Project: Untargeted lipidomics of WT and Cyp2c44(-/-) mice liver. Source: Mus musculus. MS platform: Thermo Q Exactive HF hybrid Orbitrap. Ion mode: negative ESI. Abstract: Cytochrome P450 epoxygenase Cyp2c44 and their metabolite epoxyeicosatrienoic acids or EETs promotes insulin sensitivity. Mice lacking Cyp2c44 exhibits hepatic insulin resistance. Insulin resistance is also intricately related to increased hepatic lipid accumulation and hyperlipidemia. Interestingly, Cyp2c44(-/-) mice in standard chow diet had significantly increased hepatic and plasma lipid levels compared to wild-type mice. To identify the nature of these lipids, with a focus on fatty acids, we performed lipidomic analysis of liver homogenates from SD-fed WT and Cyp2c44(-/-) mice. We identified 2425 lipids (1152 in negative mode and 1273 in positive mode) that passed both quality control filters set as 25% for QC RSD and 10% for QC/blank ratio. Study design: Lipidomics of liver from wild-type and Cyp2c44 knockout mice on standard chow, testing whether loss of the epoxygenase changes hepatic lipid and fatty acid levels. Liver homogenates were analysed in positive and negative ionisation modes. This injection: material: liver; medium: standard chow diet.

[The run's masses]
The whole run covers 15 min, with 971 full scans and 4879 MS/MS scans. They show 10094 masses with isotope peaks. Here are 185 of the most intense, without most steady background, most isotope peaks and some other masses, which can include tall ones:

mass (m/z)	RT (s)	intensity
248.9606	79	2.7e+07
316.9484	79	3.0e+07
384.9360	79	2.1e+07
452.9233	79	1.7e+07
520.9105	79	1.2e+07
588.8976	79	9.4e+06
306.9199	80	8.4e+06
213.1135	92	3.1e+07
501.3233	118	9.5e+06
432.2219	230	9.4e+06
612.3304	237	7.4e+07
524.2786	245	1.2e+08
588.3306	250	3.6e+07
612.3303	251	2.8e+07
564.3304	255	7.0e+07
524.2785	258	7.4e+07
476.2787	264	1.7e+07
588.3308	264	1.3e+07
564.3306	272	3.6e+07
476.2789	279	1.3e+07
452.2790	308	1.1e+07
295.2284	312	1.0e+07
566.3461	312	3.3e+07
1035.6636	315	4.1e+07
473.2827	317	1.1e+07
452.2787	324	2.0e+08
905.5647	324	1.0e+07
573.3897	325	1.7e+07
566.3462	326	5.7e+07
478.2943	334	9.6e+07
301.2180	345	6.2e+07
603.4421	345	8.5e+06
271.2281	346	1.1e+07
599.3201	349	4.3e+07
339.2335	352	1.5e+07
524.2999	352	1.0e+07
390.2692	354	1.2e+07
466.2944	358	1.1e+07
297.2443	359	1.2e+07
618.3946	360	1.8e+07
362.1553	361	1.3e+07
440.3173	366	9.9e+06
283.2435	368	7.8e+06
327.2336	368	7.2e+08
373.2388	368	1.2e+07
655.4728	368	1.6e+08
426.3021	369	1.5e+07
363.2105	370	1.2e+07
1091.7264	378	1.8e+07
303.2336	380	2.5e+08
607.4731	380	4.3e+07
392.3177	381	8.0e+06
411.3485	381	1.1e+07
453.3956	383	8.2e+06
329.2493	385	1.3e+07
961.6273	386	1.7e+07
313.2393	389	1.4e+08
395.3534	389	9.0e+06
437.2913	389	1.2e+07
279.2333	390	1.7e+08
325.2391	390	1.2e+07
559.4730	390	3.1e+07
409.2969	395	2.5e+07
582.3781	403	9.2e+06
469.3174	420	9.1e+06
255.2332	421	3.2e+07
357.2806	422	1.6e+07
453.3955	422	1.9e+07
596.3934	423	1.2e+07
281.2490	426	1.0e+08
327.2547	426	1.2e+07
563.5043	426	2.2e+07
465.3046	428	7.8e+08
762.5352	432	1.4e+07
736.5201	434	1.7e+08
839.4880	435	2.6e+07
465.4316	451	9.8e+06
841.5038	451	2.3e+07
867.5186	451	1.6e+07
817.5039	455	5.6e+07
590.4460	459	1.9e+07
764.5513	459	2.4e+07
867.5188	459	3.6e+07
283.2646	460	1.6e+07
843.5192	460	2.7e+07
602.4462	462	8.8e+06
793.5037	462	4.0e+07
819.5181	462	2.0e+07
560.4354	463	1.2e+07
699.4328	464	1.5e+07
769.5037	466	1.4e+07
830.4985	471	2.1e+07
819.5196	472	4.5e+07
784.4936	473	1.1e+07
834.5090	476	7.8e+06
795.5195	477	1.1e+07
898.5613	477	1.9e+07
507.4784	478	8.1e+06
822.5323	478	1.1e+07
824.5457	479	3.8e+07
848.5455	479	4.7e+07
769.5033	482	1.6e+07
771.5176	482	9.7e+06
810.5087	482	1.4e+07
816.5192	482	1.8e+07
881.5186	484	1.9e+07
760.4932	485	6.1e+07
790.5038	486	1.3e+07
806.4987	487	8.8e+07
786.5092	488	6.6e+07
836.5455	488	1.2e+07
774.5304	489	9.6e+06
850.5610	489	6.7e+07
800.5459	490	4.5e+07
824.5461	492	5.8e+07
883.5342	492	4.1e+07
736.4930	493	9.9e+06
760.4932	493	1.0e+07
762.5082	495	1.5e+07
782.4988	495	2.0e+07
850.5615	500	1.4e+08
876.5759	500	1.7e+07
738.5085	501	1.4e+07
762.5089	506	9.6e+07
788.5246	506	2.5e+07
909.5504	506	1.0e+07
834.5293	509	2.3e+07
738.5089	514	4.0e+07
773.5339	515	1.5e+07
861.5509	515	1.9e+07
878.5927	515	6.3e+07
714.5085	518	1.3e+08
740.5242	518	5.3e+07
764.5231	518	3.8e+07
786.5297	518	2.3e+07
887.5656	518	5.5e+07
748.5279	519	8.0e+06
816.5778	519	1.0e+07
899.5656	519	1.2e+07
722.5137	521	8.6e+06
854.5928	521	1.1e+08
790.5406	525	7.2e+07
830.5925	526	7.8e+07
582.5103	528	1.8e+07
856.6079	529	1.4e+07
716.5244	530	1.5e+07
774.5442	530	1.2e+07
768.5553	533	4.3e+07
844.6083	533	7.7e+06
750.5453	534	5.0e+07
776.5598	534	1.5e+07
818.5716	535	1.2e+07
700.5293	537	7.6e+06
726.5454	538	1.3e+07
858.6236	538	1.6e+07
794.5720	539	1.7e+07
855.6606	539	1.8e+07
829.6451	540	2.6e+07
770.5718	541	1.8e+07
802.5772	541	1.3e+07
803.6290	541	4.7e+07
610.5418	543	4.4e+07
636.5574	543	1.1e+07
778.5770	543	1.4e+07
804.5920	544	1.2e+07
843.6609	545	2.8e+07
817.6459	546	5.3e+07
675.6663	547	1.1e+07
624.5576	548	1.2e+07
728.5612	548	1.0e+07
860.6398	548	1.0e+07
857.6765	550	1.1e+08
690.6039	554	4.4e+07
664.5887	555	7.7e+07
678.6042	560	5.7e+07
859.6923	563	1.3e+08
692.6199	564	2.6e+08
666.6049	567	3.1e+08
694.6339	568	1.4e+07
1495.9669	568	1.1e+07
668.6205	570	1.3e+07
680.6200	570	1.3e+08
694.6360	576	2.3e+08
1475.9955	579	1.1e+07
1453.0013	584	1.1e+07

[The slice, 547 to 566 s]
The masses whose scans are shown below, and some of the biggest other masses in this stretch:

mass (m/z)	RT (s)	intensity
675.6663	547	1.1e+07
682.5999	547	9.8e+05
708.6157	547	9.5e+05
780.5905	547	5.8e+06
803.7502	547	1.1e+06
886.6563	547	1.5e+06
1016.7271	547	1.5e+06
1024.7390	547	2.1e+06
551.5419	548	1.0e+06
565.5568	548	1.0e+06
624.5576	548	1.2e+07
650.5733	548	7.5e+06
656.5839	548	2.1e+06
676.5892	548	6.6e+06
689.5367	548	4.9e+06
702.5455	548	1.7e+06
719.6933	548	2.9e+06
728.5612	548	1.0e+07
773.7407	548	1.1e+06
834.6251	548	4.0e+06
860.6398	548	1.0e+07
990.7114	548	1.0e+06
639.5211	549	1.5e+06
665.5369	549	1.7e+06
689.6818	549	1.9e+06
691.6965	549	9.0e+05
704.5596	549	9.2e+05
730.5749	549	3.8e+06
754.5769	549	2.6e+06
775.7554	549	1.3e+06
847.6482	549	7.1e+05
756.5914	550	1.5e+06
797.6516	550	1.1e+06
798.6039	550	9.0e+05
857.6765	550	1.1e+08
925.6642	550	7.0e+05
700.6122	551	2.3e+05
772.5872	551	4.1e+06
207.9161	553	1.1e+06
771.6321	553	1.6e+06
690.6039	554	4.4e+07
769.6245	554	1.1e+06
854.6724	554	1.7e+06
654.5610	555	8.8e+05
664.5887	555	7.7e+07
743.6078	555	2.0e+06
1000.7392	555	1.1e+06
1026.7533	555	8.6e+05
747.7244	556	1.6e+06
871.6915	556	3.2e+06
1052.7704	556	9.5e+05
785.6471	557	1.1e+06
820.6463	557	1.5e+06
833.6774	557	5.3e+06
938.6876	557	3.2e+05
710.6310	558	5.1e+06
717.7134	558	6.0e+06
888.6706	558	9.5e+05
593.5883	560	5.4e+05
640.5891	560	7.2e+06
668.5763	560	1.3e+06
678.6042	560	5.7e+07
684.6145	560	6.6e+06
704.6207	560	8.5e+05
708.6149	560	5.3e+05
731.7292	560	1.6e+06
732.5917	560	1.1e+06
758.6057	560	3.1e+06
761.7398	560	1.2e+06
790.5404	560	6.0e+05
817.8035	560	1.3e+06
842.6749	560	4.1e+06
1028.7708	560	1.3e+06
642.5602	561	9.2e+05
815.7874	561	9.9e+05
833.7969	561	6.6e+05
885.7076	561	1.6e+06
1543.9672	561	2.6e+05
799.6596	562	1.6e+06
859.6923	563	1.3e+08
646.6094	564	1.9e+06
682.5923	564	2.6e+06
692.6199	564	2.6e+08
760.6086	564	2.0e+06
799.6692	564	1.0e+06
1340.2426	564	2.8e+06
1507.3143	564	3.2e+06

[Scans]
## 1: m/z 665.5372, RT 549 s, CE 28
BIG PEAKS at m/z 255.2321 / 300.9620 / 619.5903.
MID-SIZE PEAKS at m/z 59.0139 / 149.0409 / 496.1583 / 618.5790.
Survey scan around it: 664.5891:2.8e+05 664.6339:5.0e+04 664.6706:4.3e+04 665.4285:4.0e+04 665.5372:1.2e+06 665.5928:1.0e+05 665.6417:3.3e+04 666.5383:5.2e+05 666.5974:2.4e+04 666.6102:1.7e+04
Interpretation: Best ion formula, uncertain: C40H73O7-. A better scan would help confirm this.

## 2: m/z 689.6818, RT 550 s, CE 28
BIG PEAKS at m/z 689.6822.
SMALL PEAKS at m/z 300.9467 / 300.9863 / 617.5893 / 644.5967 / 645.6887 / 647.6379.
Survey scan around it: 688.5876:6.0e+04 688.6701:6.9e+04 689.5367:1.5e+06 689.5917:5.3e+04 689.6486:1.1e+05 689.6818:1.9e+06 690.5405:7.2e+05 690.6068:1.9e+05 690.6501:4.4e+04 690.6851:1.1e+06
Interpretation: Likely inorganic or metal-containing ion.

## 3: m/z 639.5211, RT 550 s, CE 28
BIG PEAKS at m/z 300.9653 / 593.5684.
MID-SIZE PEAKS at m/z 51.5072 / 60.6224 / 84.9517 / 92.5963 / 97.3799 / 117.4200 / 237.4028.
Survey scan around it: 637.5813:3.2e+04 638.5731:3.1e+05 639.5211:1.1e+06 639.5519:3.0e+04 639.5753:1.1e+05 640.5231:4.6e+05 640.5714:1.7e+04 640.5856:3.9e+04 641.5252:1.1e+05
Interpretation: Likely inorganic or metal-containing ion. A better scan would help confirm this.

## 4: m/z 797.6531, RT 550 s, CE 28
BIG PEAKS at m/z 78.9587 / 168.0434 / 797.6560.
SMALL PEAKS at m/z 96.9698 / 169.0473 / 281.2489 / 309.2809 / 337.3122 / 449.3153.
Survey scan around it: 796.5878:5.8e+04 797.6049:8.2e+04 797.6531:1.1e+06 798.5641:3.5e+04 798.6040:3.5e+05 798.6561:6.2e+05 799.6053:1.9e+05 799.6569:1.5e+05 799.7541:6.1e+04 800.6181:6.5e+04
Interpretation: Likely the lipid SM 41:2;O2 (C46H91N2O6P, [M-H]-).
Peak assignments: 78.9587 = O3P-; 168.0434 = C4H11NO4P-; 797.6560 = C46H90N2O6P- (precursor)

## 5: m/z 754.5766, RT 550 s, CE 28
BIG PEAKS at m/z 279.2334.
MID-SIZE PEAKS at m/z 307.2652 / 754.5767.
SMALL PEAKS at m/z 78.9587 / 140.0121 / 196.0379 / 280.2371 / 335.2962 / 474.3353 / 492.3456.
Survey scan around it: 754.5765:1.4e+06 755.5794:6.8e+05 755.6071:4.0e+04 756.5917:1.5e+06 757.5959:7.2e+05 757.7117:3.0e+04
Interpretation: C43H81NO7P-; most likely C43H82NO7P as [M-H]-. No structure assigned.
Peak assignments: 78.9587 = O3P-; 279.2334 = C18H31O2-; 307.2652 = C20H35O2-; 492.3456 = C25H51NO6P-; 754.5767 = C43H81NO7P- (precursor)

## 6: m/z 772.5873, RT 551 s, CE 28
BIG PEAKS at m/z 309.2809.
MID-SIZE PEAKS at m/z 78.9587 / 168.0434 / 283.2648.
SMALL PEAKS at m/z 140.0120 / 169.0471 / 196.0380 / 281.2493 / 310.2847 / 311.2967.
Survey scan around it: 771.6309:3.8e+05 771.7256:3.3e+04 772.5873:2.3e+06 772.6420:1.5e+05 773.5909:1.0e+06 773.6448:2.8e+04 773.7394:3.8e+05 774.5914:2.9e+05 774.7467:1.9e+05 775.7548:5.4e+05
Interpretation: [M-H]- of PE 18:0_20:1, C43H84NO8P (rule-based lipid annotation).
Peak assignments: 78.9587 = O3P-; 140.0120 = C2H7NO4P-; 168.0434 = C4H11NO4P-; 283.2648 = C18H35O2-; 309.2809 = C20H37O2-

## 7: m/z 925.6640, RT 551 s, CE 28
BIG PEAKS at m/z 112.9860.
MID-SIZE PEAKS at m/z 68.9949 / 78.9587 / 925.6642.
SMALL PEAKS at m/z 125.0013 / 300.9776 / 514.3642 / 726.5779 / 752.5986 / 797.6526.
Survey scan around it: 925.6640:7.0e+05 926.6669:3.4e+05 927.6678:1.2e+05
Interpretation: Best ion formula, uncertain: C49H95N2NaO10P-. Another ion of the same compound would help confirm this.
Peak assignments: 68.9949 = CH2NaO2-; 78.9587 = O3P-; 112.9860 = C2H2NaO4-; 514.3642 = C26H54NNaO5P-; 726.5779 = C40H82NNaO6P-; 752.5986 = C44H83NO6P-; 925.6642 = C49H95N2NaO10P- (precursor)

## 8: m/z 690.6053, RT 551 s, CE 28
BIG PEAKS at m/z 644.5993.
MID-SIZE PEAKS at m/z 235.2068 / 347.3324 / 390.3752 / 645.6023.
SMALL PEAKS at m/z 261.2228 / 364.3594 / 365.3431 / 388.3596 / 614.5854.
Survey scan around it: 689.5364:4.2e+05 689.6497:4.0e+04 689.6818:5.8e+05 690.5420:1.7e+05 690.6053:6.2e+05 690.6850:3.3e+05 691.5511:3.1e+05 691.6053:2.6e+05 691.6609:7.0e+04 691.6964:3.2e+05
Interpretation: Ion formula C43H80NO5-; adduct and structure open.
Peak assignments: 235.2068 = C16H27O-; 261.2228 = C18H29O-; 347.3324 = C24H43O-; 364.3594 = C24H46NO-; 365.3431 = C24H45O2-; 388.3596 = C26H46NO-; 390.3752 = C26H48NO-; 644.5993 = C42H78NO3- (CH2O2 lost)

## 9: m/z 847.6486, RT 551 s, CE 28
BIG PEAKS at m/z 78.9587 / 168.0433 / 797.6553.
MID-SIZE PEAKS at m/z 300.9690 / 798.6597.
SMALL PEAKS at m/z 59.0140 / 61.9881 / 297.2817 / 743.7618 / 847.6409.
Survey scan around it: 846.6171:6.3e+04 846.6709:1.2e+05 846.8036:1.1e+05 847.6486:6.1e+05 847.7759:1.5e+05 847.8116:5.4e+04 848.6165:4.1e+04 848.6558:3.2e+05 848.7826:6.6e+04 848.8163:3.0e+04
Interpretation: A weak lead: SM 42:2;O2, C47H93N2O6P, [M+Cl]-.

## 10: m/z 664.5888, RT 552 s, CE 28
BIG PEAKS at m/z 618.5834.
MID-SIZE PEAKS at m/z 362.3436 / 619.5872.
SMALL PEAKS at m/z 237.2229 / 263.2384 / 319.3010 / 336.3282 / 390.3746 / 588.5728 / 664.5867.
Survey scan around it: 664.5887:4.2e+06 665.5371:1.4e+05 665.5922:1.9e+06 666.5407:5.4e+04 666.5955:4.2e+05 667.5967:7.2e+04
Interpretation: Ion formula C41H78NO5-; adduct and structure open. Likely class: Sphingolipids.
Peak assignments: 237.2229 = C16H29O-; 263.2384 = C18H31O-; 319.3010 = C22H39O-; 336.3282 = C22H42NO-; 362.3436 = C24H44NO-; 390.3746 = C26H48NO-; 588.5728 = C39H74NO2- (C2H4O3 lost); 618.5834 = C40H76NO3- (CH2O2 lost); 664.5867 = C41H78NO5- (precursor)

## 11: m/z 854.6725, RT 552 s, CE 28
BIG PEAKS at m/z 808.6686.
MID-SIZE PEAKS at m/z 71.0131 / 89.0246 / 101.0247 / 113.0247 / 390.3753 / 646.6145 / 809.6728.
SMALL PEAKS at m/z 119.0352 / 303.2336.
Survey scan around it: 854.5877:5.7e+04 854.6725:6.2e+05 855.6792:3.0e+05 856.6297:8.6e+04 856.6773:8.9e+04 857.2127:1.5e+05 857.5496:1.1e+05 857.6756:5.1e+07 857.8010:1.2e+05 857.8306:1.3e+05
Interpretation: Ion formula C49H92NO10-; adduct and structure open.
Peak assignments: 71.0131 = C3H3O2-; 89.0246 = C3H5O3-; 101.0247 = C4H5O3-; 113.0247 = C5H5O3-; 119.0352 = C4H7O4-; 303.2336 = C20H31O2-; 390.3753 = C26H48NO-; 646.6145 = C42H80NO3-; 808.6686 = C48H90NO8- (CH2O2 lost)

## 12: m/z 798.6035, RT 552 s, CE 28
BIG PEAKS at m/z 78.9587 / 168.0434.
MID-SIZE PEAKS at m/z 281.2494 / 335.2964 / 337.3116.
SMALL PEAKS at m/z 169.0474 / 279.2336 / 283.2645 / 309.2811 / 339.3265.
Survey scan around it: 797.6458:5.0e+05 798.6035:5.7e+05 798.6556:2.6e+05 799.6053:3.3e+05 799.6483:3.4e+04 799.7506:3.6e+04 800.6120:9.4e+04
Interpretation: Best ion formula, uncertain: C45H85NO8P-. Another ion of the same compound would help confirm this.
Peak assignments: 78.9587 = O3P-; 168.0434 = C4H11NO4P-; 279.2336 = C18H31O2-; 281.2494 = C18H33O2-; 283.2645 = C18H35O2-; 309.2811 = C20H37O2-; 335.2964 = C22H39O2-; 337.3116 = C22H41O2-; 339.3265 = C22H43O2-

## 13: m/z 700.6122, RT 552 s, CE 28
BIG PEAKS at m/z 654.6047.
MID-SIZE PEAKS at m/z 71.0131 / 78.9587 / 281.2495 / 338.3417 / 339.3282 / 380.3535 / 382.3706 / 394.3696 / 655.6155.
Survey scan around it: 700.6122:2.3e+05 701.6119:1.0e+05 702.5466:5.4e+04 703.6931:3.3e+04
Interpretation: Ion formula C41H82NO7-; adduct and structure open. Likely class: Sphingolipids.
Peak assignments: 71.0131 = C3H3O2-; 281.2495 = C18H33O2-; 339.3282 = C22H43O2-; 380.3535 = C24H46NO2-; 382.3706 = C24H48NO2-; 394.3696 = C25H48NO2-; 654.6047 = C40H80NO5- (CH2O2 lost)

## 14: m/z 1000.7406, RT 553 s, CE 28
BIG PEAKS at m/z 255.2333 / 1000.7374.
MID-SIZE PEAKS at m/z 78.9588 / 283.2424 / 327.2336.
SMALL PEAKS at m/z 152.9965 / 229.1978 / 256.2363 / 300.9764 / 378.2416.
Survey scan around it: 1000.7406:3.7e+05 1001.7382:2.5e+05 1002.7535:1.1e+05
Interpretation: [M-H]- of C59H104NO9P; a weak lead is CCC=CCC=CCC=CCC=CCC=CCC=CCCC(=O)OC(COC(=O)CCCCCCCCCCCCCCC)COP(=O)(O)OCCNC(=O)CCCCCCCCCCCCCCC or something close to it. Likely class: Glycerophospholipids.
Peak assignments: 78.9588 = O3P-; 152.9965 = C3H6O5P-; 255.2333 = C16H31O2-; 300.9764 = C10H6O9P-; 327.2336 = C22H31O2-; 378.2416 = C18H37NO5P-; 1000.7374 = C59H103NO9P- (precursor)

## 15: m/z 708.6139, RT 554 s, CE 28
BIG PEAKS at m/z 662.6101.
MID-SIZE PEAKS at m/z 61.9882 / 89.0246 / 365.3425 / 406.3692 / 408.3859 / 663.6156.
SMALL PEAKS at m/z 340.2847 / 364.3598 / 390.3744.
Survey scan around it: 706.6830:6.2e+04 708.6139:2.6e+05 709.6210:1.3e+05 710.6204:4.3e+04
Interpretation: Ion formula C43H82NO6-; adduct and structure open. Likely class: Sphingolipids.
Peak assignments: 89.0246 = C3H5O3-; 364.3598 = C24H46NO-; 365.3425 = C24H45O2-; 390.3744 = C26H48NO-; 406.3692 = C26H48NO2-; 408.3859 = C26H50NO2-; 662.6101 = C42H80NO4- (CH2O2 lost)

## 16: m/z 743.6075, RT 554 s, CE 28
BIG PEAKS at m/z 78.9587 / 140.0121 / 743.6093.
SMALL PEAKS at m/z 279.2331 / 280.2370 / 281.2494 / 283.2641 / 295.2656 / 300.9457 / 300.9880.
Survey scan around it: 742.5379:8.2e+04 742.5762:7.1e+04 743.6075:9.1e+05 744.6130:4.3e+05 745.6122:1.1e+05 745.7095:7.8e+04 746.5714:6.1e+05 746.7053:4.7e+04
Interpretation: C42H84N2O6P-; most likely C42H85N2O6P as [M-H]-. No structure assigned. Likely class: Organic phosphoric acids and derivatives.
Peak assignments: 78.9587 = O3P-; 140.0121 = C2H7NO4P-; 281.2494 = C18H33O2-; 743.6093 = C42H84N2O6P- (precursor)

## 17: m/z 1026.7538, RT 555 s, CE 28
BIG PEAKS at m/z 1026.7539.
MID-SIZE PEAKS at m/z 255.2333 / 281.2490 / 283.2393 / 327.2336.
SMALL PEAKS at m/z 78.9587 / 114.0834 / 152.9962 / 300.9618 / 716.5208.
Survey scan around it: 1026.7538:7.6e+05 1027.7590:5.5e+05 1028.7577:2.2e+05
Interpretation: C61H105NO9P-; most likely C61H106NO9P as [M-H]-. No structure assigned. Likely class: Glycerophospholipids.
Peak assignments: 78.9587 = O3P-; 152.9962 = C3H6O5P-; 255.2333 = C16H31O2-; 281.2490 = C18H33O2-; 327.2336 = C22H31O2-; 1026.7539 = C61H105NO9P- (precursor)

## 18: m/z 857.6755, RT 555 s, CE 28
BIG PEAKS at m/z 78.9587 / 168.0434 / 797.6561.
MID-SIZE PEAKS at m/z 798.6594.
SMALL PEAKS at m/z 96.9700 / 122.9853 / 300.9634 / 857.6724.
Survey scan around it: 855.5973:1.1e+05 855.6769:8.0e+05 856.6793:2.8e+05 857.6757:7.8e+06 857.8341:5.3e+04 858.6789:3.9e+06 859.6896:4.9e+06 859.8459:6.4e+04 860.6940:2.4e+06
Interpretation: Appears at about the same time as scan 9, and the two masses fit one molecule, C47H93N2O6P, as [M+Cl]- there and [M+HCOO]- here. Fragments are those of a sphingomyelin. Mass fits SM 42:2;O2, C47H93N2O6P, as [M+HCOO]-.
Peak assignments: 78.9587 = O3P-; 168.0434 = C4H11NO4P-; 797.6561 = C46H90N2O6P- (C2H4O2 lost); 857.6724 = C48H94N2O8P- (precursor)

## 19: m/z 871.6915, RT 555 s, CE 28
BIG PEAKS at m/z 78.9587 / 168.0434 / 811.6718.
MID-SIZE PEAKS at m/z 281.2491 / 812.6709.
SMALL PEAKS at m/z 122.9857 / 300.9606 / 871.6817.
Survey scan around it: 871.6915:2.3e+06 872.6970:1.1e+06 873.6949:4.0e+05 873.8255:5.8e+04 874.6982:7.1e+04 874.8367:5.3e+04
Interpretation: [M+HCOO]- of SM 43:2;O2, C48H95N2O6P (rule-based lipid annotation).
Peak assignments: 78.9587 = O3P-; 168.0434 = C4H11NO4P-; 281.2491 = C18H33O2-; 811.6718 = C47H92N2O6P- (C2H4O2 lost)

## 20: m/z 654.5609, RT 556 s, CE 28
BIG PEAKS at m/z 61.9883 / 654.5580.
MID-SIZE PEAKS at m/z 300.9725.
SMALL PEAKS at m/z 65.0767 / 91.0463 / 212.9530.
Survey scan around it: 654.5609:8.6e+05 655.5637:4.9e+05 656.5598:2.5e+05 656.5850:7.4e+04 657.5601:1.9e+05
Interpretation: Candidate ion formulas, none certain: C40H77ClNO3-, score 0.22.

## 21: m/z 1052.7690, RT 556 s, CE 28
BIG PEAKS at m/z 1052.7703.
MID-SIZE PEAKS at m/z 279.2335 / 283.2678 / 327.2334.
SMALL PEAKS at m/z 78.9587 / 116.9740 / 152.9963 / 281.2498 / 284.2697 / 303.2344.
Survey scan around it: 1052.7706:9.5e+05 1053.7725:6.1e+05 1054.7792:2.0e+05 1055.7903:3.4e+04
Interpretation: Best ion formula, uncertain: C63H107NO9P-.
Peak assignments: 78.9587 = O3P-; 116.9740 = C3H2O3P-; 152.9963 = C3H6O5P-; 279.2335 = C18H31O2-; 281.2498 = C18H33O2-; 303.2344 = C20H31O2-; 327.2334 = C22H31O2-; 1052.7703 = C63H107NO9P- (precursor)

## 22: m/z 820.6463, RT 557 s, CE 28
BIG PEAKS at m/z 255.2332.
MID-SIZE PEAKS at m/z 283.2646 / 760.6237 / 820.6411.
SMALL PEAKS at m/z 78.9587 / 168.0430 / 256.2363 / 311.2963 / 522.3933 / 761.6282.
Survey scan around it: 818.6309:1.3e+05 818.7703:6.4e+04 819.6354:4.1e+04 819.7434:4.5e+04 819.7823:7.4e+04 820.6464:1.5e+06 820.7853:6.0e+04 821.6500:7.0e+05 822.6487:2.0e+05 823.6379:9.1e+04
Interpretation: A weak lead: PC O-36:0, C44H90NO7P, [M+HCOO]-.
Peak assignments: 255.2332 = C16H31O2-; 283.2646 = C18H35O2-; 311.2963 = C20H39O2-; 522.3933 = C27H57NO6P-; 760.6237 = C43H87NO7P- (C2H4O2 lost); 820.6411 = C45H91NO9P- (precursor)

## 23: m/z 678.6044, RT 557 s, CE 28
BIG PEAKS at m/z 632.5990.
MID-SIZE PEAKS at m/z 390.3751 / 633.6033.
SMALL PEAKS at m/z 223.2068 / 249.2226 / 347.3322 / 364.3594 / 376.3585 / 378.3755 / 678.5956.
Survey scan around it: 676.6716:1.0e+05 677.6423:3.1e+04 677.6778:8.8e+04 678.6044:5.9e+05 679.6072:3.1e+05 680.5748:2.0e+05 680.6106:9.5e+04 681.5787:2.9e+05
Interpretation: Ion formula C42H80NO5-; adduct and structure open.
Peak assignments: 223.2068 = C15H27O-; 249.2226 = C17H29O-; 347.3322 = C24H43O-; 364.3594 = C24H46NO-; 376.3585 = C25H46NO-; 378.3755 = C25H48NO-; 390.3751 = C26H48NO-; 632.5990 = C41H78NO3- (CH2O2 lost)

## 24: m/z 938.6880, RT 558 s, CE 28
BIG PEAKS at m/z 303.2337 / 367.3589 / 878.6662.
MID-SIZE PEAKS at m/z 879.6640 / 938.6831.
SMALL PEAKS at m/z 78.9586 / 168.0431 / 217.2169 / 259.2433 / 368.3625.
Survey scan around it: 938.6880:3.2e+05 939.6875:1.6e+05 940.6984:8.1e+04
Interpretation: phosphatidylcholine; PC 20:4_24:0; C52H96NO8P; [M+HCOO]-.
Peak assignments: 78.9586 = O3P-; 168.0431 = C4H11NO4P-; 217.2169 = C13H29O2-; 259.2433 = C19H31-; 303.2337 = C20H31O2-; 367.3589 = C24H47O2-; 878.6662 = C51H93NO8P- (C2H4O2 lost); 938.6831 = C53H97NO10P- (precursor)

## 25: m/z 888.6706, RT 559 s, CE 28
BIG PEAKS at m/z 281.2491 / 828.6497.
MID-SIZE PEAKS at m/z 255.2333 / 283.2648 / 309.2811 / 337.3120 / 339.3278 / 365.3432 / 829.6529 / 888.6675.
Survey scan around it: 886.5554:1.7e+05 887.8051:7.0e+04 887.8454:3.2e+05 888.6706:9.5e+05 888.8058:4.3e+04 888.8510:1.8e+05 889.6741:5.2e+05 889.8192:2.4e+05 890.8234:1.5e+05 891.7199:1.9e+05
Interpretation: Fragments are those of a phosphatidylcholine. Mass fits PC 40:1, C48H94NO8P, as [M+HCOO]-. Sum composition; the individual chains are not resolved.
Peak assignments: 255.2333 = C16H31O2-; 281.2491 = C18H33O2-; 283.2648 = C18H35O2-; 309.2811 = C20H37O2-; 337.3120 = C22H41O2-; 339.3278 = C22H43O2-; 365.3432 = C24H45O2-; 828.6497 = C47H91NO8P- (C2H4O2 lost); 888.6675 = C49H95NO10P- (precursor)

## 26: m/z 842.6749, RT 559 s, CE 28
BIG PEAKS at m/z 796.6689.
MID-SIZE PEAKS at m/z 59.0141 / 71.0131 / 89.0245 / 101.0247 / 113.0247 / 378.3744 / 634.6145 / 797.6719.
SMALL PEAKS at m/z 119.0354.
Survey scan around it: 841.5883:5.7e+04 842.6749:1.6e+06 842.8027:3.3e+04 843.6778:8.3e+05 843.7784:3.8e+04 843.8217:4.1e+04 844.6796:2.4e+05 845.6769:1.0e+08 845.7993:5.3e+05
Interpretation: Ion formula C48H92NO10-; adduct and structure open.
Peak assignments: 59.0141 = C2H3O2-; 71.0131 = C3H3O2-; 89.0245 = C3H5O3-; 101.0247 = C4H5O3-; 113.0247 = C5H5O3-; 119.0354 = C4H7O4-; 378.3744 = C25H48NO-; 634.6145 = C41H80NO3-; 796.6689 = C47H90NO8- (CH2O2 lost)

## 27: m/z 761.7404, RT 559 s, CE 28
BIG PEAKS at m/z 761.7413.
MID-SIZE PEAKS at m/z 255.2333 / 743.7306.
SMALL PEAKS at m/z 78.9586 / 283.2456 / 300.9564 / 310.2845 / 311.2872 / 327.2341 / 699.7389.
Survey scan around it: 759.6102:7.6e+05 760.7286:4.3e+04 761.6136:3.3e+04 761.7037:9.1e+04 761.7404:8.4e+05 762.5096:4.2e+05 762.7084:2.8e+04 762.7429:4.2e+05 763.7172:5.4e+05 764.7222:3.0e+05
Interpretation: C50H97O4-; most likely C50H98O4 as [M-H]-. No structure assigned.
Peak assignments: 255.2333 = C16H31O2-; 699.7389 = C49H95O- (CH2O3 lost); 743.7306 = C50H95O3- (H2O lost); 761.7413 = C50H97O4- (precursor)

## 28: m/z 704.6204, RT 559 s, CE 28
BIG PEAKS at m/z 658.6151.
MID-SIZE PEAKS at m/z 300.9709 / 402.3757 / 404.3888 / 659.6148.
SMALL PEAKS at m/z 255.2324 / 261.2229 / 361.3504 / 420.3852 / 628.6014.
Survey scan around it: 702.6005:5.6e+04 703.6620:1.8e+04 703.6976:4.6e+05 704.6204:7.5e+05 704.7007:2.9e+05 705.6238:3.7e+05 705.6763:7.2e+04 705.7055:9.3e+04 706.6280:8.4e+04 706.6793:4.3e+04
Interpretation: Ion formula C44H82NO5-; adduct and structure open. Likely class: Sphingolipids.
Peak assignments: 255.2324 = C16H31O2-; 261.2229 = C18H29O-; 402.3757 = C27H48NO-; 420.3852 = C27H50NO2-; 658.6151 = C43H80NO3- (CH2O2 lost)

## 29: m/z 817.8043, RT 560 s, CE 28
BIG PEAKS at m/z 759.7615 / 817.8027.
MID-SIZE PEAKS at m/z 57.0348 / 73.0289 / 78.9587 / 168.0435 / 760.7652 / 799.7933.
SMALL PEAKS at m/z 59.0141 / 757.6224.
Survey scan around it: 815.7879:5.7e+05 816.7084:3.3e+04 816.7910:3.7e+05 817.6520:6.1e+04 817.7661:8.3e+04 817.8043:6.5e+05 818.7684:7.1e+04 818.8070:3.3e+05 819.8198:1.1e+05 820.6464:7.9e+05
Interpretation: Best ion formula, uncertain: C54H105O4-. A better scan would help confirm this.
Peak assignments: 57.0348 = C3H5O-; 59.0141 = C2H3O2-; 73.0289 = C3H5O2-; 759.7615 = C51H99O3- (C3H6O lost); 799.7933 = C54H103O3- (H2O lost); 817.8027 = C54H105O4- (precursor)

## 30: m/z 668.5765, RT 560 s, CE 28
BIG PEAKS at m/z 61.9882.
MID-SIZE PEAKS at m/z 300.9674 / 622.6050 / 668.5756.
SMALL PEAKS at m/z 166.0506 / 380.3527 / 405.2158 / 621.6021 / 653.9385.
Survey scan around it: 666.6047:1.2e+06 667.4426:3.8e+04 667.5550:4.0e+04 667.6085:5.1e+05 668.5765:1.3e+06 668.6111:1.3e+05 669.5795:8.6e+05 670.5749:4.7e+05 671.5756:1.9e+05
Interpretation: Candidate ion formulas, none certain: C41H79ClNO3-, score 0.28.

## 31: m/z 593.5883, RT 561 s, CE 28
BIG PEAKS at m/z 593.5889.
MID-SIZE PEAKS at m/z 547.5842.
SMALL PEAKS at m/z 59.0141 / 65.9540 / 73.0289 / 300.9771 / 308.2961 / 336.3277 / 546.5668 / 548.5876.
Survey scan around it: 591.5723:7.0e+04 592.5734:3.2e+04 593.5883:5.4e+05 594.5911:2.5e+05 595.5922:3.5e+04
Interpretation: Mass differences fit CH2O2 to 547.5842. By mass alone: 59.0141 C2H3O2-.

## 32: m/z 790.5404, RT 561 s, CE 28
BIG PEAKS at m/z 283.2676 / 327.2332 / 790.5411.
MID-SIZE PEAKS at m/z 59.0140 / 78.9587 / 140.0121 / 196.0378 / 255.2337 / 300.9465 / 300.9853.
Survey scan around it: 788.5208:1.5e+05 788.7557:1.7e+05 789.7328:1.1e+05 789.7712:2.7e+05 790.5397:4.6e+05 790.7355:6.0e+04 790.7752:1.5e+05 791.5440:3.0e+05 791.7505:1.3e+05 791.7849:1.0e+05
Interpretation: Ion formula C45H77NO8P-; adduct and structure open. Likely class: Glycerophospholipids.
Peak assignments: 59.0140 = C2H3O2-; 78.9587 = O3P-; 140.0121 = C2H7NO4P-; 196.0378 = C5H11NO5P-; 255.2337 = C16H31O2-; 327.2332 = C22H31O2-; 790.5411 = C45H77NO8P- (precursor)

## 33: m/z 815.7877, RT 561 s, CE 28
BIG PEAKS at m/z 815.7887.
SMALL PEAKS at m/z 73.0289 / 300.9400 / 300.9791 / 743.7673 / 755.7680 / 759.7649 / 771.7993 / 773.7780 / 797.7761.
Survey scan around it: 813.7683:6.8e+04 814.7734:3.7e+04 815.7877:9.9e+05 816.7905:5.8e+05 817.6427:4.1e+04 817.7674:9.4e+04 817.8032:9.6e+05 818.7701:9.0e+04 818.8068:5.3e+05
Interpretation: Best ion formula, uncertain: C54H103O4-.
Ranked candidates for C54H104O4 [M-H]-: 36-[(Z)-octadec-9-enoyl]oxyhexatriacontanoic acid, CCCCCCCCC=CCCCCCCCC(=O)OCCCCCCCCCCCCCCCCCCCCCCCCCCCCCCCCCCCC(=O)O: 9%; something else: 91%
Peak assignments: 73.0289 = C3H5O2-; 743.7673 = C51H99O2- (C3H4O2 lost); 755.7680 = C52H99O2- (C2H4O2 lost); 771.7993 = C53H103O2- (CO2 lost); 773.7780 = C52H101O3- (C2H2O lost); 797.7761 = C54H101O3- (H2O lost); 815.7887 = C54H103O4- (precursor)

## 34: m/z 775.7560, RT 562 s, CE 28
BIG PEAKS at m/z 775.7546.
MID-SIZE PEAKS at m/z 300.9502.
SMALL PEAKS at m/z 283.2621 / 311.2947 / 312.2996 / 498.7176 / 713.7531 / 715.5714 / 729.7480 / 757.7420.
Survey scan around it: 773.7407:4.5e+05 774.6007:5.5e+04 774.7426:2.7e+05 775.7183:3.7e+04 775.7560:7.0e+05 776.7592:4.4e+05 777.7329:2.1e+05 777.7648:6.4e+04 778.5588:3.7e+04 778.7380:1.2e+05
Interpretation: Best ion formula, uncertain: C51H99O4-.

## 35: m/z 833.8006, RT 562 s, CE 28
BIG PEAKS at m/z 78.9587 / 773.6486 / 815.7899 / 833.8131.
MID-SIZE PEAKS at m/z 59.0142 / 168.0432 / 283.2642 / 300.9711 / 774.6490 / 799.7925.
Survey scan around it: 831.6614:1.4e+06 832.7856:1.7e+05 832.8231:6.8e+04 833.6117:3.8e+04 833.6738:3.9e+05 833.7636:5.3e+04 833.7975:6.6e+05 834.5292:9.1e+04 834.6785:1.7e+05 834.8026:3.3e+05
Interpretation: Mass differences fit H2O to 815.7899. By mass alone: 59.0142 C2H3O2-.

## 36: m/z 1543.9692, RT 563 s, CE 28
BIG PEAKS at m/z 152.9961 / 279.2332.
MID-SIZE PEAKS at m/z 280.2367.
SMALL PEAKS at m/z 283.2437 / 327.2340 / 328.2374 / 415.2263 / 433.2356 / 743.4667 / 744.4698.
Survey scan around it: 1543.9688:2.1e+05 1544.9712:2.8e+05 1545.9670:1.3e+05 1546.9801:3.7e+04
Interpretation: C89H141O17P2-; most likely C89H142O17P2 as [M-H]-. No structure assigned. Likely class: Glycerophospholipids.
Peak assignments: 152.9961 = C3H6O5P-; 279.2332 = C18H31O2-; 283.2437 = C21H31-; 327.2340 = C22H31O2-; 415.2263 = C21H36O6P-; 433.2356 = C21H38O7P-

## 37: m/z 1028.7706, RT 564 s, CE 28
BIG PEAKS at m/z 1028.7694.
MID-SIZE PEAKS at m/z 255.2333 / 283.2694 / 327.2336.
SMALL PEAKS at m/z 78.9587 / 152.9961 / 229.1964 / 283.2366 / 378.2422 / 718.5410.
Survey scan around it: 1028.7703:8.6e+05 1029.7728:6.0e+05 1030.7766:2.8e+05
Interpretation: Ion formula C61H107NO9P-; adduct and structure open.
Peak assignments: 78.9587 = O3P-; 152.9961 = C3H6O5P-; 229.1964 = C17H25-; 255.2333 = C16H31O2-; 327.2336 = C22H31O2-; 378.2422 = C18H37NO5P-; 1028.7694 = C61H107NO9P- (precursor)

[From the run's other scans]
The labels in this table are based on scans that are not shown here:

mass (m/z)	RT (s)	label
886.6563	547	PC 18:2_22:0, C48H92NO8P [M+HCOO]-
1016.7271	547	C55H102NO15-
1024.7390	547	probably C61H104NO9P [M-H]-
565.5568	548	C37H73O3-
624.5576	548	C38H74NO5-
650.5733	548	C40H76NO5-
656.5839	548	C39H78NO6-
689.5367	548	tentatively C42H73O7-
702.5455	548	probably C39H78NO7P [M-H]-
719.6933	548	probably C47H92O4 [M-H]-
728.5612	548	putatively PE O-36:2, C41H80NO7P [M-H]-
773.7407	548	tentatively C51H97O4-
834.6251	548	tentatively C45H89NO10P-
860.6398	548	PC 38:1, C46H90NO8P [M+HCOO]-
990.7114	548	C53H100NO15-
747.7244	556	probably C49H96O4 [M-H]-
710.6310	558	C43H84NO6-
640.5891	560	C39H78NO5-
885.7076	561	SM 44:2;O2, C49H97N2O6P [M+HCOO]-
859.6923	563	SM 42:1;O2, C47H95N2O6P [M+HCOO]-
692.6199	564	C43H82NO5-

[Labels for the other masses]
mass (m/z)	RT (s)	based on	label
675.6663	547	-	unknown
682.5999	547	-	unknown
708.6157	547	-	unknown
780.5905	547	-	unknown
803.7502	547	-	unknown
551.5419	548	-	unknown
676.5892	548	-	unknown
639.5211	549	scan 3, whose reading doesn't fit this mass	unknown
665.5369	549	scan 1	tentatively C40H73O7-
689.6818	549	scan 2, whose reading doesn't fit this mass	unknown
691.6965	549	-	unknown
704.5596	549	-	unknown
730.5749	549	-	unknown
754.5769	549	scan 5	probably C43H82NO7P [M-H]-
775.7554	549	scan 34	tentatively C51H99O4-
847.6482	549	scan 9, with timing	probably [M+Cl]- of the molecule that gives 857.6765 (SM 42:2;O2)
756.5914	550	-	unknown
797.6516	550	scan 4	likely SM 41:2;O2, C46H91N2O6P [M-H]-
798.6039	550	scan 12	tentatively C45H85NO8P-
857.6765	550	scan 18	SM 42:2;O2, C47H93N2O6P [M+HCOO]-
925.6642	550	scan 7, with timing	probably [M+HCOO+HCOONa]- of the molecule that gives 857.6765 (SM 42:2;O2)
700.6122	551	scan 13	C41H82NO7-
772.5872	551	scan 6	PE 18:0_20:1, C43H84NO8P [M-H]-
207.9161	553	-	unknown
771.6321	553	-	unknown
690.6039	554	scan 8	C43H80NO5-
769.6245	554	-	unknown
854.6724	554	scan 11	C49H92NO10-
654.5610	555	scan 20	unknown
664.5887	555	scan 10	C41H78NO5-
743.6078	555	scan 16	probably C42H85N2O6P [M-H]-
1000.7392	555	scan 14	tentatively CCC=CCC=CCC=CCC=CCC=CCC=CCCC(=O)OC(COC(=O)CCCCCCCCCCCCCCC)COP(=O)(O)OCCNC(=O)CCCCCCCCCCCCCCC or an isomer, C59H104NO9P [M-H]-
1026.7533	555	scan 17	probably C61H106NO9P [M-H]-
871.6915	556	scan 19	SM 43:2;O2, C48H95N2O6P [M+HCOO]-
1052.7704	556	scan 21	tentatively C63H107NO9P-
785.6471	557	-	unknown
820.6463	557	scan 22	tentatively PC O-36:0, C44H90NO7P [M+HCOO]-
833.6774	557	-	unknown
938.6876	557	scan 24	PC 20:4_24:0, C52H96NO8P [M+HCOO]-
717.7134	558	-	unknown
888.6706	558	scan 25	PC 40:1, C48H94NO8P [M+HCOO]-
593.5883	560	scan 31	unknown
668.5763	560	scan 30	unknown
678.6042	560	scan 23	C42H80NO5-
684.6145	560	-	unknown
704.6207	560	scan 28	C44H82NO5-
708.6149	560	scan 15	C43H82NO6-
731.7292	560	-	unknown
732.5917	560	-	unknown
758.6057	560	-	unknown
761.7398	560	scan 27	probably C50H98O4 [M-H]-
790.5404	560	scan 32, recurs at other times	C45H77NO8P- (perhaps background, or a peak's tail)
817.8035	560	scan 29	tentatively C54H105O4-
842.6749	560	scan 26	C48H92NO10-
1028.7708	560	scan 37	C61H107NO9P-
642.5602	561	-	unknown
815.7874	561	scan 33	tentatively C54H103O4-
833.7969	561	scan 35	unknown
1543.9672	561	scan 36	probably C89H142O17P2 [M-H]-
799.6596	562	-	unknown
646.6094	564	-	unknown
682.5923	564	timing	probably [M+Cl]- of the molecule that gives 692.6199 (C42H81NO3)
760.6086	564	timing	probably [M+HCOO+HCOONa]- of the molecule that gives 692.6199 (C42H81NO3)
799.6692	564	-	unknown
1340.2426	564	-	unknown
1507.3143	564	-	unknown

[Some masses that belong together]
- At 550 s, 3 masses probably come from one molecule, SM 42:2;O2 (C47H93N2O6P): 857.6765 [M+HCOO]-, 847.6482 [M+Cl]- and 925.6642 [M+HCOO+HCOONa]-.
- At 564 s, 3 masses probably come from one molecule, C42H81NO3: 692.6199 [M+HCOO]-, 682.5923 [M+Cl]- and 760.6086 [M+HCOO+HCOONa]-.